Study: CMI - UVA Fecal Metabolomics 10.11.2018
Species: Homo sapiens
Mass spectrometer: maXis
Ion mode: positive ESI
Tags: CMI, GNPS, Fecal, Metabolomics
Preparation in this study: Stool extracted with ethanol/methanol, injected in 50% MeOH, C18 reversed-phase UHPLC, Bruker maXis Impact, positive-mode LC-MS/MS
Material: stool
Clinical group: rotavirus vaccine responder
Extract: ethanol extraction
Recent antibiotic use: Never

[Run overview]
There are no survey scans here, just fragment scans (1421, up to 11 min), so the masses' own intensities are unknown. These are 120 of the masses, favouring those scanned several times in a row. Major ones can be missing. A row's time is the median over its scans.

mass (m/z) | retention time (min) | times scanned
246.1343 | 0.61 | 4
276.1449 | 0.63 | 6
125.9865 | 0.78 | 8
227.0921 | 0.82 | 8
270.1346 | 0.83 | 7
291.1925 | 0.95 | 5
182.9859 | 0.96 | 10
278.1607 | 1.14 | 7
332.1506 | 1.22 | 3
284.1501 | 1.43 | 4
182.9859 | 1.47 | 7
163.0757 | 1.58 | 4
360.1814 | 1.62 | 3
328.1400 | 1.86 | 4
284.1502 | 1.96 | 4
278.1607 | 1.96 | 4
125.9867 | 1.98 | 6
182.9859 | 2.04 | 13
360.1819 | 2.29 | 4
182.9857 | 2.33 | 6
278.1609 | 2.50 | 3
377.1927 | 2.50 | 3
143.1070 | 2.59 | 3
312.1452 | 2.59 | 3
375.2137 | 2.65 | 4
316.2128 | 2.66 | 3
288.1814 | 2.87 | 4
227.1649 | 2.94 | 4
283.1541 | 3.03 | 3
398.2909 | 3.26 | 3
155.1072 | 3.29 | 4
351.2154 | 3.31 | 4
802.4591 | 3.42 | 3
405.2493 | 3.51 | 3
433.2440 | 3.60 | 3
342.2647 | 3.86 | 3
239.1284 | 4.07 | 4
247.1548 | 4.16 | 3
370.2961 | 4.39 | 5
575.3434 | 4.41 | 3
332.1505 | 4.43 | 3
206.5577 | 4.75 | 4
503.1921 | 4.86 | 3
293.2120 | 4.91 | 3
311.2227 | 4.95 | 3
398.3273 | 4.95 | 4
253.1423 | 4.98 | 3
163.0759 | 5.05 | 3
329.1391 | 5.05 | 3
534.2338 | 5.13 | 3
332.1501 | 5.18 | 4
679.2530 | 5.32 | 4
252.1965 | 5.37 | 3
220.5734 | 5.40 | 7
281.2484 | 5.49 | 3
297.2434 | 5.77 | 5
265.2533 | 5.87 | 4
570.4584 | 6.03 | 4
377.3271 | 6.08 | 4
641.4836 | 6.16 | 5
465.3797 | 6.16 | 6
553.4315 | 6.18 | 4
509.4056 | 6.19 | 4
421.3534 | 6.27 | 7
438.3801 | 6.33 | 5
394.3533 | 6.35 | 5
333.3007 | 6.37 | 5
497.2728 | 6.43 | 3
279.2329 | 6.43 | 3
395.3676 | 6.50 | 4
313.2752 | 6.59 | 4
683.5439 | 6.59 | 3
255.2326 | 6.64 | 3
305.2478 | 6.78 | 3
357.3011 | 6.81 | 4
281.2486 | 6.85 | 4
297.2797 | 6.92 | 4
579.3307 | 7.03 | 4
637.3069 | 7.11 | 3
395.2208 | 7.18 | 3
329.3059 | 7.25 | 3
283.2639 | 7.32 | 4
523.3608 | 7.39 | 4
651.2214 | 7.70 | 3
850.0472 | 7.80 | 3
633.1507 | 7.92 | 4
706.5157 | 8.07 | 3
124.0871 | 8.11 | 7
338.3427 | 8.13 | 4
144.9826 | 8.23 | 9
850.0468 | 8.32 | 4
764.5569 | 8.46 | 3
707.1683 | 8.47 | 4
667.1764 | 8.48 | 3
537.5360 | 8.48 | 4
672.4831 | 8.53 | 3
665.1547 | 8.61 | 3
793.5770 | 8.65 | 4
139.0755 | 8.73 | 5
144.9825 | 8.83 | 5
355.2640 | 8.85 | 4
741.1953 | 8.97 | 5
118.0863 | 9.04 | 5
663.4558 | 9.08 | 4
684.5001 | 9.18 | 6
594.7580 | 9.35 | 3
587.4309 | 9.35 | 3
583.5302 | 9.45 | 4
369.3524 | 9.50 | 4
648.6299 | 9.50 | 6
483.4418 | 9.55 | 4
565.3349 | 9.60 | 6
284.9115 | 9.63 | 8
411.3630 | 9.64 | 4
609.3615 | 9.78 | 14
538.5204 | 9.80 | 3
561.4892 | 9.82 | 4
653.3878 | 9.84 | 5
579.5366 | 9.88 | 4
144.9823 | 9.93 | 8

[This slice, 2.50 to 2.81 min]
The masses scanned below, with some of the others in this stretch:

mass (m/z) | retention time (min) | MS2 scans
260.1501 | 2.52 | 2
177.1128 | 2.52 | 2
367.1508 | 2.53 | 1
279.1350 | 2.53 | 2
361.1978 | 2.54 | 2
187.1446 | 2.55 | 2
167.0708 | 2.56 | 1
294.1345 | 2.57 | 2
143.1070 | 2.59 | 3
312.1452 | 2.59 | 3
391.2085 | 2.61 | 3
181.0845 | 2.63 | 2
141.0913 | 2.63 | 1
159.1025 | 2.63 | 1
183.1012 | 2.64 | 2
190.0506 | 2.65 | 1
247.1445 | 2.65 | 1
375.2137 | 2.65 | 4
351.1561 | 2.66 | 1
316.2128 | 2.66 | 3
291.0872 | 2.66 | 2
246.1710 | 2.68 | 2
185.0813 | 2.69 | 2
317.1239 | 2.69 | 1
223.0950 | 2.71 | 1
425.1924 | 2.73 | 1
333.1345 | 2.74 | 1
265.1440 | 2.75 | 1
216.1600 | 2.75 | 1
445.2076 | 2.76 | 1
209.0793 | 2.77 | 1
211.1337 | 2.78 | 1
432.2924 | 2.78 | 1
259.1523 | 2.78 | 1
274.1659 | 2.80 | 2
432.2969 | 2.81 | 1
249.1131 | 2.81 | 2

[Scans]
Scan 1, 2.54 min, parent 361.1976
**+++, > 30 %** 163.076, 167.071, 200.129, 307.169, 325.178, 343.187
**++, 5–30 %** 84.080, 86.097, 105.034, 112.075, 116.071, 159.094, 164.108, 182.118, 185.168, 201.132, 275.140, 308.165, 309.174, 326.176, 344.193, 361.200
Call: C16H29N2O7+; most likely C16H28N2O7 as [M+H]+. No structure assigned.
Fragment ions:
- 86.097 C5H12N+
- 105.034 C7H5O+
- 112.075 C6H10NO+
- 116.071 C5H10NO2+
- 163.076 C10H11O2+
- 164.108 C10H14NO+
- 167.071 C9H11O3+
- 182.118 C10H16NO2+
- 200.129 C10H18NO3+
- 275.140 C15H19N2O3+
- 325.178 C16H25N2O5+ (loss of 2 H2O)
- 343.187 C16H27N2O6+ (loss of H2O)
- 361.200 precursor

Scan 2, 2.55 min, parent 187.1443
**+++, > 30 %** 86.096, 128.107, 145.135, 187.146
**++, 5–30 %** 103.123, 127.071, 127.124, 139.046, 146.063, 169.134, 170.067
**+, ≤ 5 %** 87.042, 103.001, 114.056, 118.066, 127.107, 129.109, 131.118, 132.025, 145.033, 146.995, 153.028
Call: [M+H]+ of C9H18N2O2; a weak lead is N-(5-acetamidopentyl)acetamide, CC(=O)NCCCCCNC(C)=O or something close to it. A better scan would help confirm this.
Structure candidates for C9H18N2O2 [M+H]+, most likely first:
- N-(5-acetamidopentyl)acetamide, CC(=O)NCCCCCNC(C)=O, p=0.46
- not listed, p=0.54
Fragment ions:
- 86.096 C5H12N+
- 103.123 C5H15N2+ (loss of C4H4O2)
- 128.107 C7H14NO+ (loss of C2H5NO)
- 131.118 C6H15N2O+ (loss of C3H4O)
- 145.135 C7H17N2O+ (loss of C2H2O)
- 169.134 C9H17N2O+ (loss of H2O)
- 187.146 precursor

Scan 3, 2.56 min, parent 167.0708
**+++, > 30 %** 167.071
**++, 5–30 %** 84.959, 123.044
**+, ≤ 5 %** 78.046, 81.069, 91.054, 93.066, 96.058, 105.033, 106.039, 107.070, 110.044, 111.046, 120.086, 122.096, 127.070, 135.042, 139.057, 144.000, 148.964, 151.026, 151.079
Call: C9H11O3+; most likely C9H10O3 as [M+H]+. No structure assigned.

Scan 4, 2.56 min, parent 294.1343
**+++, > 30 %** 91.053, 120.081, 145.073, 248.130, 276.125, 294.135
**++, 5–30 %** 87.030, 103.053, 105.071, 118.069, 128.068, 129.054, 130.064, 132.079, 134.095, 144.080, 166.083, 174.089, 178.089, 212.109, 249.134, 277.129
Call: Neutral losses: C8H13NO5 to 91.053. By mass alone: 144.080 C10H10N+, 120.081 C8H10N+, 105.071 C8H9+.

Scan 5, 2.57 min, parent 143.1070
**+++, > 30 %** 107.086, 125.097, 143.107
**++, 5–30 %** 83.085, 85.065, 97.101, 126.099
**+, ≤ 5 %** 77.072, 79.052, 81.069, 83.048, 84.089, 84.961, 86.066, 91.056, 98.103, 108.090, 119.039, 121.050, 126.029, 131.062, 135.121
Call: C8H15O2+; most likely C8H14O2 as [M+H]+. No structure assigned.
Fragment ions:
- 83.085 C6H11+ (loss of C2H4O2)
- 85.065 C5H9O+ (loss of C3H6O)
- 97.101 C7H13+ (loss of CH2O2)
- 107.086 C8H11+ (loss of 2 H2O)
- 125.097 C8H13O+ (loss of H2O)
- 143.107 precursor

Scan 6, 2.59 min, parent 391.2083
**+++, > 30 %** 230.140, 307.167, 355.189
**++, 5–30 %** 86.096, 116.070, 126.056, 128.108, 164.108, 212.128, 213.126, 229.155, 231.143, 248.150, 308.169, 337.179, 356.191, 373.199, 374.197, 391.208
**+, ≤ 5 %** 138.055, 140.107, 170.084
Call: C17H31N2O8+; most likely C17H30N2O8 as [M+H]+. No structure assigned. Class: Carboxylic acids and derivatives.
Structure candidates for C17H30N2O8 [M+H]+, most likely first:
- CC(C)CC(NCC(=O)C(O)C(O)C(O)CO)C(=O)N1CCCC1C(=O)O (in silico), p=0.17
- CCC(C)C(NCC(=O)C(O)C(O)C(O)CO)C(=O)N1CCCC1C(=O)O (in silico), p=0.03
- not listed, p=0.80
Fragment ions:
- 86.096 C5H12N+
- 116.070 C5H10NO2+
- 126.056 C6H8NO2+
- 138.055 C7H8NO2+
- 140.107 C8H14NO+
- 164.108 C10H14NO+
- 212.128 C11H18NO3+
- 229.155 C11H21N2O3+
- 230.140 C11H20NO4+
- 248.150 C11H22NO5+
- 307.167 C16H23N2O4+
- 373.199 C17H29N2O7+ (loss of H2O)
- 391.208 precursor

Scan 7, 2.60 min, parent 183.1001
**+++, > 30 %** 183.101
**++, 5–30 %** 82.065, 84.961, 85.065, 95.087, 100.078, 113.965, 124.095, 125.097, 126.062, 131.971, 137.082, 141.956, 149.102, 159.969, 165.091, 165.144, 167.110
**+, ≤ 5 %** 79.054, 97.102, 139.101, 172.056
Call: By mass alone: 137.082 C6H9N4+, 97.102 C7H13+, 85.065 C5H9O+, 79.054 C6H7+.

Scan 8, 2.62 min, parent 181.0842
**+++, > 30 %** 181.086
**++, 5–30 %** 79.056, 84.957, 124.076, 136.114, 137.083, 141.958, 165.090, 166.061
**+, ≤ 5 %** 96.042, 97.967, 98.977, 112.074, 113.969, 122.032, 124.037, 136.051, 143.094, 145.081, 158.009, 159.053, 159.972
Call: By mass alone: 124.076 C7H10NO+.

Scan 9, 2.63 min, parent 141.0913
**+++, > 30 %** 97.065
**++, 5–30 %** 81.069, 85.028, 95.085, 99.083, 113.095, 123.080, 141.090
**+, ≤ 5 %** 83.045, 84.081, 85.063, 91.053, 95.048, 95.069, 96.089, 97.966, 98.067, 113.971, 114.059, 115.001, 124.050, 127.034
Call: Composition C8H13O2+; not identified further. A better scan would help confirm this.
Structure candidates, most likely first:
- 3-(oxan-2-yl)propanoic acid, O=C(O)CCC1CCCCO1 as [M+H-H2O]+, p=0.20
- Dimedone, CC1(C)CC(=O)CC(=O)C1 as [M+H]+, p=0.09
- 5-(1-hydroxy-2-methylpropyl)oxolan-2-one, CC(C)C(O)C1CCC(=O)O1 as [M+H-H2O]+, p=0.06
- not listed, p=0.65
Fragment ions:
- 81.069 C6H9+ (loss of C2H4O2)
- 85.028 C4H5O2+ (loss of C4H8)
- 95.085 C7H11+ (loss of CH2O2)
- 97.065 C6H9O+ (loss of C2H4O)
- 123.080 C8H11O+ (loss of H2O)
- 141.090 precursor

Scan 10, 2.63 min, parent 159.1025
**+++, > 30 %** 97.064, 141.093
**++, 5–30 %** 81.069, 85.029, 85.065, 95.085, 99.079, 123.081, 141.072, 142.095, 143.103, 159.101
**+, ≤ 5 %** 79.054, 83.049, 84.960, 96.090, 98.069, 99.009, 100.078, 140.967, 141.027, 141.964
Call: Composition C8H15O3+; not identified further. A better scan would help confirm this.

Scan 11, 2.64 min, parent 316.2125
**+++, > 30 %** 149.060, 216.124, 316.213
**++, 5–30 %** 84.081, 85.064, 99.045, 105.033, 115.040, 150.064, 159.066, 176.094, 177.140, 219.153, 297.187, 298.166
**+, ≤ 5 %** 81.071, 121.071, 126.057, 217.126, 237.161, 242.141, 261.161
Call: Best ion formula, uncertain: C16H30NO5+. A better scan would help confirm this.
Structure candidates, most likely first:
- COC(=O)CCC(=O)OCCN1C(C)(C)CC(O)CC1(C)C as [M+H]+, p=0.32
- CCCCCC(=O)CCC1C(O)CC(=O)C1CCC(=O)O as [M+NH4]+, p=0.04
- C=C(CC(=O)OC)OOCCN1C(C)(C)CC(O)CC1(C)C as [M+H]+, p=0.03
- COC(=O)CCC(=O)OCCN1C(C)(C)CCC(O)C1(C)C as [M+H]+, p=0.03
- not listed, p=0.58
Fragment ions:
- 84.081 C5H10N+
- 99.045 C5H7O2+
- 105.033 C7H5O+
- 115.040 C5H7O3+
- 149.060 C9H9O2+
- 159.066 C7H11O4+
- 216.124 C10H18NO4+
- 316.213 precursor

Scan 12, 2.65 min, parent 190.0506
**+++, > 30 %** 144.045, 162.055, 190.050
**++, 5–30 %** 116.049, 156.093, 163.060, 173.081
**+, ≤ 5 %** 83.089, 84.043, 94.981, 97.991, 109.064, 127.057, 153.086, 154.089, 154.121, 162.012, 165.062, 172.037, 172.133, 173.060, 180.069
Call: C10H8NO3+; most likely C10H7NO3 as [M+H]+. No structure assigned. A better scan would help confirm this.
Fragment ions:
- 116.049 C8H6N+ (loss of C2H2O3)
- 144.045 C9H6NO+ (loss of CH2O2)
- 162.055 C9H8NO2+ (loss of CO)
- 190.050 precursor

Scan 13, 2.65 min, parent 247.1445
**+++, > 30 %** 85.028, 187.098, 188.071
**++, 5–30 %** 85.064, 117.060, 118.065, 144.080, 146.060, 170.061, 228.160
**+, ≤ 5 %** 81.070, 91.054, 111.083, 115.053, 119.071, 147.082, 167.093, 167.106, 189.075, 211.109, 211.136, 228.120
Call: Composition C14H19N2O2+; not identified further.
Fragment ions:
- 85.028 C4H5O2+
- 85.064 C5H9O+
- 118.065 C8H8N+
- 146.060 C9H8NO+
- 170.061 C11H8NO+
- 188.071 C11H10NO2+ (loss of C3H9N)

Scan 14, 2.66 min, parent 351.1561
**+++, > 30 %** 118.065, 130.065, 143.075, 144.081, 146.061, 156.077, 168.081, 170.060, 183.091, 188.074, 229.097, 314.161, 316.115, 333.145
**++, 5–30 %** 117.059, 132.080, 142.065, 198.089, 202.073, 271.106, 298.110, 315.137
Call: C17H23N2O6+; most likely C17H22N2O6 as [M+H]+. No structure assigned.
Fragment ions:
- 118.065 C8H8N+
- 130.065 C9H8N+
- 132.080 C9H10N+
- 142.065 C10H8N+
- 144.081 C10H10N+
- 146.061 C9H8NO+
- 168.081 C12H10N+
- 170.060 C11H8NO+
- 183.091 C12H11N2+
- 198.089 C10H14O4+•
- 202.073 C11H10N2O2+•
- 229.097 C13H13N2O2+
- 271.106 C12H17NO6+•
- 333.145 C17H21N2O5+ (loss of H2O)

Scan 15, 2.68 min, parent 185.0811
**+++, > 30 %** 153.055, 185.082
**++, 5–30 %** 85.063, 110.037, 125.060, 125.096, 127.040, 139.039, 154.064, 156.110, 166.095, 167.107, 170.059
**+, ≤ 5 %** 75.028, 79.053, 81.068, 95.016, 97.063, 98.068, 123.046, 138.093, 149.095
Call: C9H13O4+; most likely C9H12O4 as [M+H]+. No structure assigned. A better scan would help confirm this.
Structure candidates for C9H12O4 [M+H]+, most likely first:
- 3,4,5-Trimethoxyphenol, COc1cc(O)cc(OC)c1OC, p=0.32
- 2,4,5-trimethoxyphenol, COc1cc(OC)c(OC)cc1O, p=0.13
- 2,3,5-trimethoxyphenol, COc1cc(O)c(OC)c(OC)c1, p=0.04
- not listed, p=0.51
Fragment ions:
- 110.037 C6H6O2+•
- 125.060 C7H9O2+ (loss of C2H4O2)
- 127.040 C6H7O3+ (loss of C3H6O)
- 139.039 C7H7O3+ (loss of C2H6O)
- 153.055 C8H9O3+ (loss of CH4O)
- 185.082 precursor

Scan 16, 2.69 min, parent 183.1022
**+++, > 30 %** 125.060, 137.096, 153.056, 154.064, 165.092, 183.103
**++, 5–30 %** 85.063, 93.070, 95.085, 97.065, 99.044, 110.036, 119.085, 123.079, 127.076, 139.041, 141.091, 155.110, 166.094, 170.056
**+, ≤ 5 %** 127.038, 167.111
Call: C10H15O3+; most likely C10H14O3 as [M+H]+. No structure assigned.
Fragment ions:
- 93.070 C7H9+ (loss of C3H6O3)
- 95.085 C7H11+ (loss of C3H4O3)
- 97.065 C6H9O+ (loss of C4H6O2)
- 99.044 C5H7O2+ (loss of C5H8O)
- 110.036 C6H6O2+•
- 119.085 C9H11+ (loss of CH2O2 + H2O)
- 125.060 C7H9O2+ (loss of C3H6O)
- 127.076 C7H11O2+ (loss of C3H4O)
- 137.096 C9H13O+ (loss of CH2O2)
- 141.091 C8H13O2+ (loss of C2H2O)
- 153.056 C8H9O3+ (loss of C2H6)
- 165.092 C10H13O2+ (loss of H2O)
- 183.103 precursor

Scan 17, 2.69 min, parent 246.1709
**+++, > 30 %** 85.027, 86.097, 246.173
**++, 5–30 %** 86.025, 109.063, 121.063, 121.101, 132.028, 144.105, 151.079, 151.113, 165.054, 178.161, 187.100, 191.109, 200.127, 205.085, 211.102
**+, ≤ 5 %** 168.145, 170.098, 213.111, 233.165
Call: By mass alone: 86.097 C5H12N+.

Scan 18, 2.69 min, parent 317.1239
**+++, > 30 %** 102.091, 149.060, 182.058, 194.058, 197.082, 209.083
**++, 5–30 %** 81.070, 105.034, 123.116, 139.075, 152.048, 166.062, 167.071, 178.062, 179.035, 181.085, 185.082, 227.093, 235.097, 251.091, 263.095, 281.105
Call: C14H21O8+; most likely C14H20O8 as [M+H]+. No structure assigned.
Fragment ions:
- 81.070 C6H9+
- 105.034 C7H5O+
- 123.116 C9H15+
- 139.075 C8H11O2+
- 149.060 C9H9O2+
- 166.062 C9H10O3+•
- 167.071 C9H11O3+
- 178.062 C10H10O3+•
- 182.058 C9H10O4+•
- 194.058 C10H10O4+•
- 197.082 C10H13O4+
- 227.093 C11H15O5+ (loss of C3H6O3)
- 235.097 C13H15O4+
- 251.091 C13H15O5+

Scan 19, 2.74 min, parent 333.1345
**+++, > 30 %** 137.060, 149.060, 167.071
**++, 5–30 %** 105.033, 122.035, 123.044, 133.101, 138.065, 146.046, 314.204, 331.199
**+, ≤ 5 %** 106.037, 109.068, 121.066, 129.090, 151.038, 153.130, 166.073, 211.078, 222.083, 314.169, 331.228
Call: Composition C18H21O6+; not identified further. This ion alone may not settle the call.
Fragment ions:
- 105.033 C7H5O+
- 123.044 C7H7O2+
- 129.090 C7H13O2+
- 133.101 C10H13+
- 137.060 C8H9O2+
- 149.060 C9H9O2+
- 151.038 C8H7O3+
- 167.071 C9H11O3+

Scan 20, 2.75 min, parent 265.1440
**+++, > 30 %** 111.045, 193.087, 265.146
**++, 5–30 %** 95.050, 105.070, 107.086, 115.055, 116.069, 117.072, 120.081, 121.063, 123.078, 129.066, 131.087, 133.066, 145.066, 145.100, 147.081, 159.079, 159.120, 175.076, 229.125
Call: By mass alone: 129.066 C5H9N2O2+, 120.081 C8H10N+, 115.055 C9H7+, 107.086 C8H11+, 105.070 C8H9+, 95.050 C6H7O+.

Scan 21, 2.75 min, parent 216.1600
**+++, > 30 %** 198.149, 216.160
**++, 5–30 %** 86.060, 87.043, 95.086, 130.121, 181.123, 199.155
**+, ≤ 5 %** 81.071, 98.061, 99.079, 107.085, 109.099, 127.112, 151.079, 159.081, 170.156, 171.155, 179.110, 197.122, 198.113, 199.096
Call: C11H22NO3+; most likely C11H21NO3 as [M+H]+. No structure assigned. A better scan would help confirm this.
Fragment ions:
- 86.060 C4H8NO+
- 95.086 C7H11+
- 98.061 C5H8NO+
- 127.112 C8H15O+ (loss of C3H7NO2)
- 181.123 C11H17O2+ (loss of H2O + NH3)
- 198.149 C11H20NO2+ (loss of H2O)
- 216.160 precursor

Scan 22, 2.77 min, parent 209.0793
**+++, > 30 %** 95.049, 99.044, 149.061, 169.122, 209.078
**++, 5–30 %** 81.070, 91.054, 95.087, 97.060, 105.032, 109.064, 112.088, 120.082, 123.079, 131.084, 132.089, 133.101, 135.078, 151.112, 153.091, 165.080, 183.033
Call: Best ion formula, uncertain: C9H14NaO4+. A better scan would help confirm this.
Fragment ions:
- 81.070 C6H9+
- 91.054 C7H7+
- 95.049 C6H7O+
- 99.044 C5H7O2+
- 105.032 C5H6NaO+
- 109.064 C7H9O+
- 123.079 C6H12NaO+ (loss of C3H2O3)
- 135.078 C7H12NaO+ (loss of C2H2O3)
- 209.078 precursor

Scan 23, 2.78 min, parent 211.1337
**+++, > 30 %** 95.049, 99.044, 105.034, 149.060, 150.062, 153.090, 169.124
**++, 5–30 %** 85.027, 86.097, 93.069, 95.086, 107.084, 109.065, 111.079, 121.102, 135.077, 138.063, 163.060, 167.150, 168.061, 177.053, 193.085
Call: Neutral losses: C2H2O to 169.124. By mass alone: 121.102 C9H13+, 109.065 C7H9O+, 95.086 C7H11+, 93.069 C7H9+, 86.097 C5H12N+.

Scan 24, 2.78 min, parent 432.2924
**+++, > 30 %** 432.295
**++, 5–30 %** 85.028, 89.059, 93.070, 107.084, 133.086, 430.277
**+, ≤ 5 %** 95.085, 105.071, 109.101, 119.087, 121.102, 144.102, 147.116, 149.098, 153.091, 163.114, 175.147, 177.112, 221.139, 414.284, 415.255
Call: By mass alone: 144.102 C7H14NO2+, 133.086 C6H13O3+, 121.102 C9H13+, 109.101 C8H13+, 105.071 C8H9+, 95.085 C7H11+, 93.070 C7H9+, 85.028 C4H5O2+.

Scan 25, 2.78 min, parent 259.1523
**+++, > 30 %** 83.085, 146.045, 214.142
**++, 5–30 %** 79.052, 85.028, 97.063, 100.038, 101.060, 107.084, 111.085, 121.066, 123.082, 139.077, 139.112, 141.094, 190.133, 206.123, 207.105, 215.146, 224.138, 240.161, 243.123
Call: By mass alone: 83.085 C6H11+.

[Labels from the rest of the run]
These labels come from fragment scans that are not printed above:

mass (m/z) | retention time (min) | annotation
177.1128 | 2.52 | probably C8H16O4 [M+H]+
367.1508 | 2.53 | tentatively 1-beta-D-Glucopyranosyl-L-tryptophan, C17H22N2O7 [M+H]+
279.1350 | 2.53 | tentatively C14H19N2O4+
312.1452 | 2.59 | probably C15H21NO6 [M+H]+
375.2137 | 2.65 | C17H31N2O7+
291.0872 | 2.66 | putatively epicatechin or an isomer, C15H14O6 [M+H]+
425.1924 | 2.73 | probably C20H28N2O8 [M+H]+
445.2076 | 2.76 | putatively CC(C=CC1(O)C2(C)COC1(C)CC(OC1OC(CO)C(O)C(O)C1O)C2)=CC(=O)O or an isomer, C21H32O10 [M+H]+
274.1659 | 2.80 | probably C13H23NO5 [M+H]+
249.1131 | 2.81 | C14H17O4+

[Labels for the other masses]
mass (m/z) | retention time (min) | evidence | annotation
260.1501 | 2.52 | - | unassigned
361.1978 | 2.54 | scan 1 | probably C16H28N2O7 [M+H]+
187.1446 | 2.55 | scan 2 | tentatively N-(5-acetamidopentyl)acetamide or an isomer, C9H18N2O2 [M+H]+
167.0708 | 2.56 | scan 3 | probably C9H10O3 [M+H]+
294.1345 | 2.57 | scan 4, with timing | probably [M+H-H2O]+ of the molecule that gives 312.1452 (C15H21NO6)
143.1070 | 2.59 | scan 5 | probably C8H14O2 [M+H]+
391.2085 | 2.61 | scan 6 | probably C17H30N2O8 [M+H]+
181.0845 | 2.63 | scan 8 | unassigned
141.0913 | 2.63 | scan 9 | probably C8H13O2+
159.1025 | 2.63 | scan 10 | probably C8H15O3+
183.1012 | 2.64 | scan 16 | probably C10H14O3 [M+H]+
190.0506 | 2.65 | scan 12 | probably C10H7NO3 [M+H]+
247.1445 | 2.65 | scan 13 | C14H19N2O2+
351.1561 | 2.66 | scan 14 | probably C17H22N2O6 [M+H]+
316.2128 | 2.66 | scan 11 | tentatively C16H30NO5+
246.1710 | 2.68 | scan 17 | unassigned
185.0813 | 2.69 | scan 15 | probably C9H12O4 [M+H]+
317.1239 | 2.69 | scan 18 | probably C14H20O8 [M+H]+
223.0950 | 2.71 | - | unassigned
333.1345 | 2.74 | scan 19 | probably C18H21O6+
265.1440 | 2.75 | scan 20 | unassigned
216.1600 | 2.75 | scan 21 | probably C11H21NO3 [M+H]+
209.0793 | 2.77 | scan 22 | tentatively C9H14NaO4+
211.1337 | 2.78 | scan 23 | unassigned
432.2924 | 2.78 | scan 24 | unassigned
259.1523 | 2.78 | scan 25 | unassigned
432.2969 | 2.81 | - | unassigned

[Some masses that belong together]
- At 2.59 min, 2 masses probably come from one molecule, C15H21NO6: 312.1452 [M+H]+ and 294.1345 [M+H-H2O]+.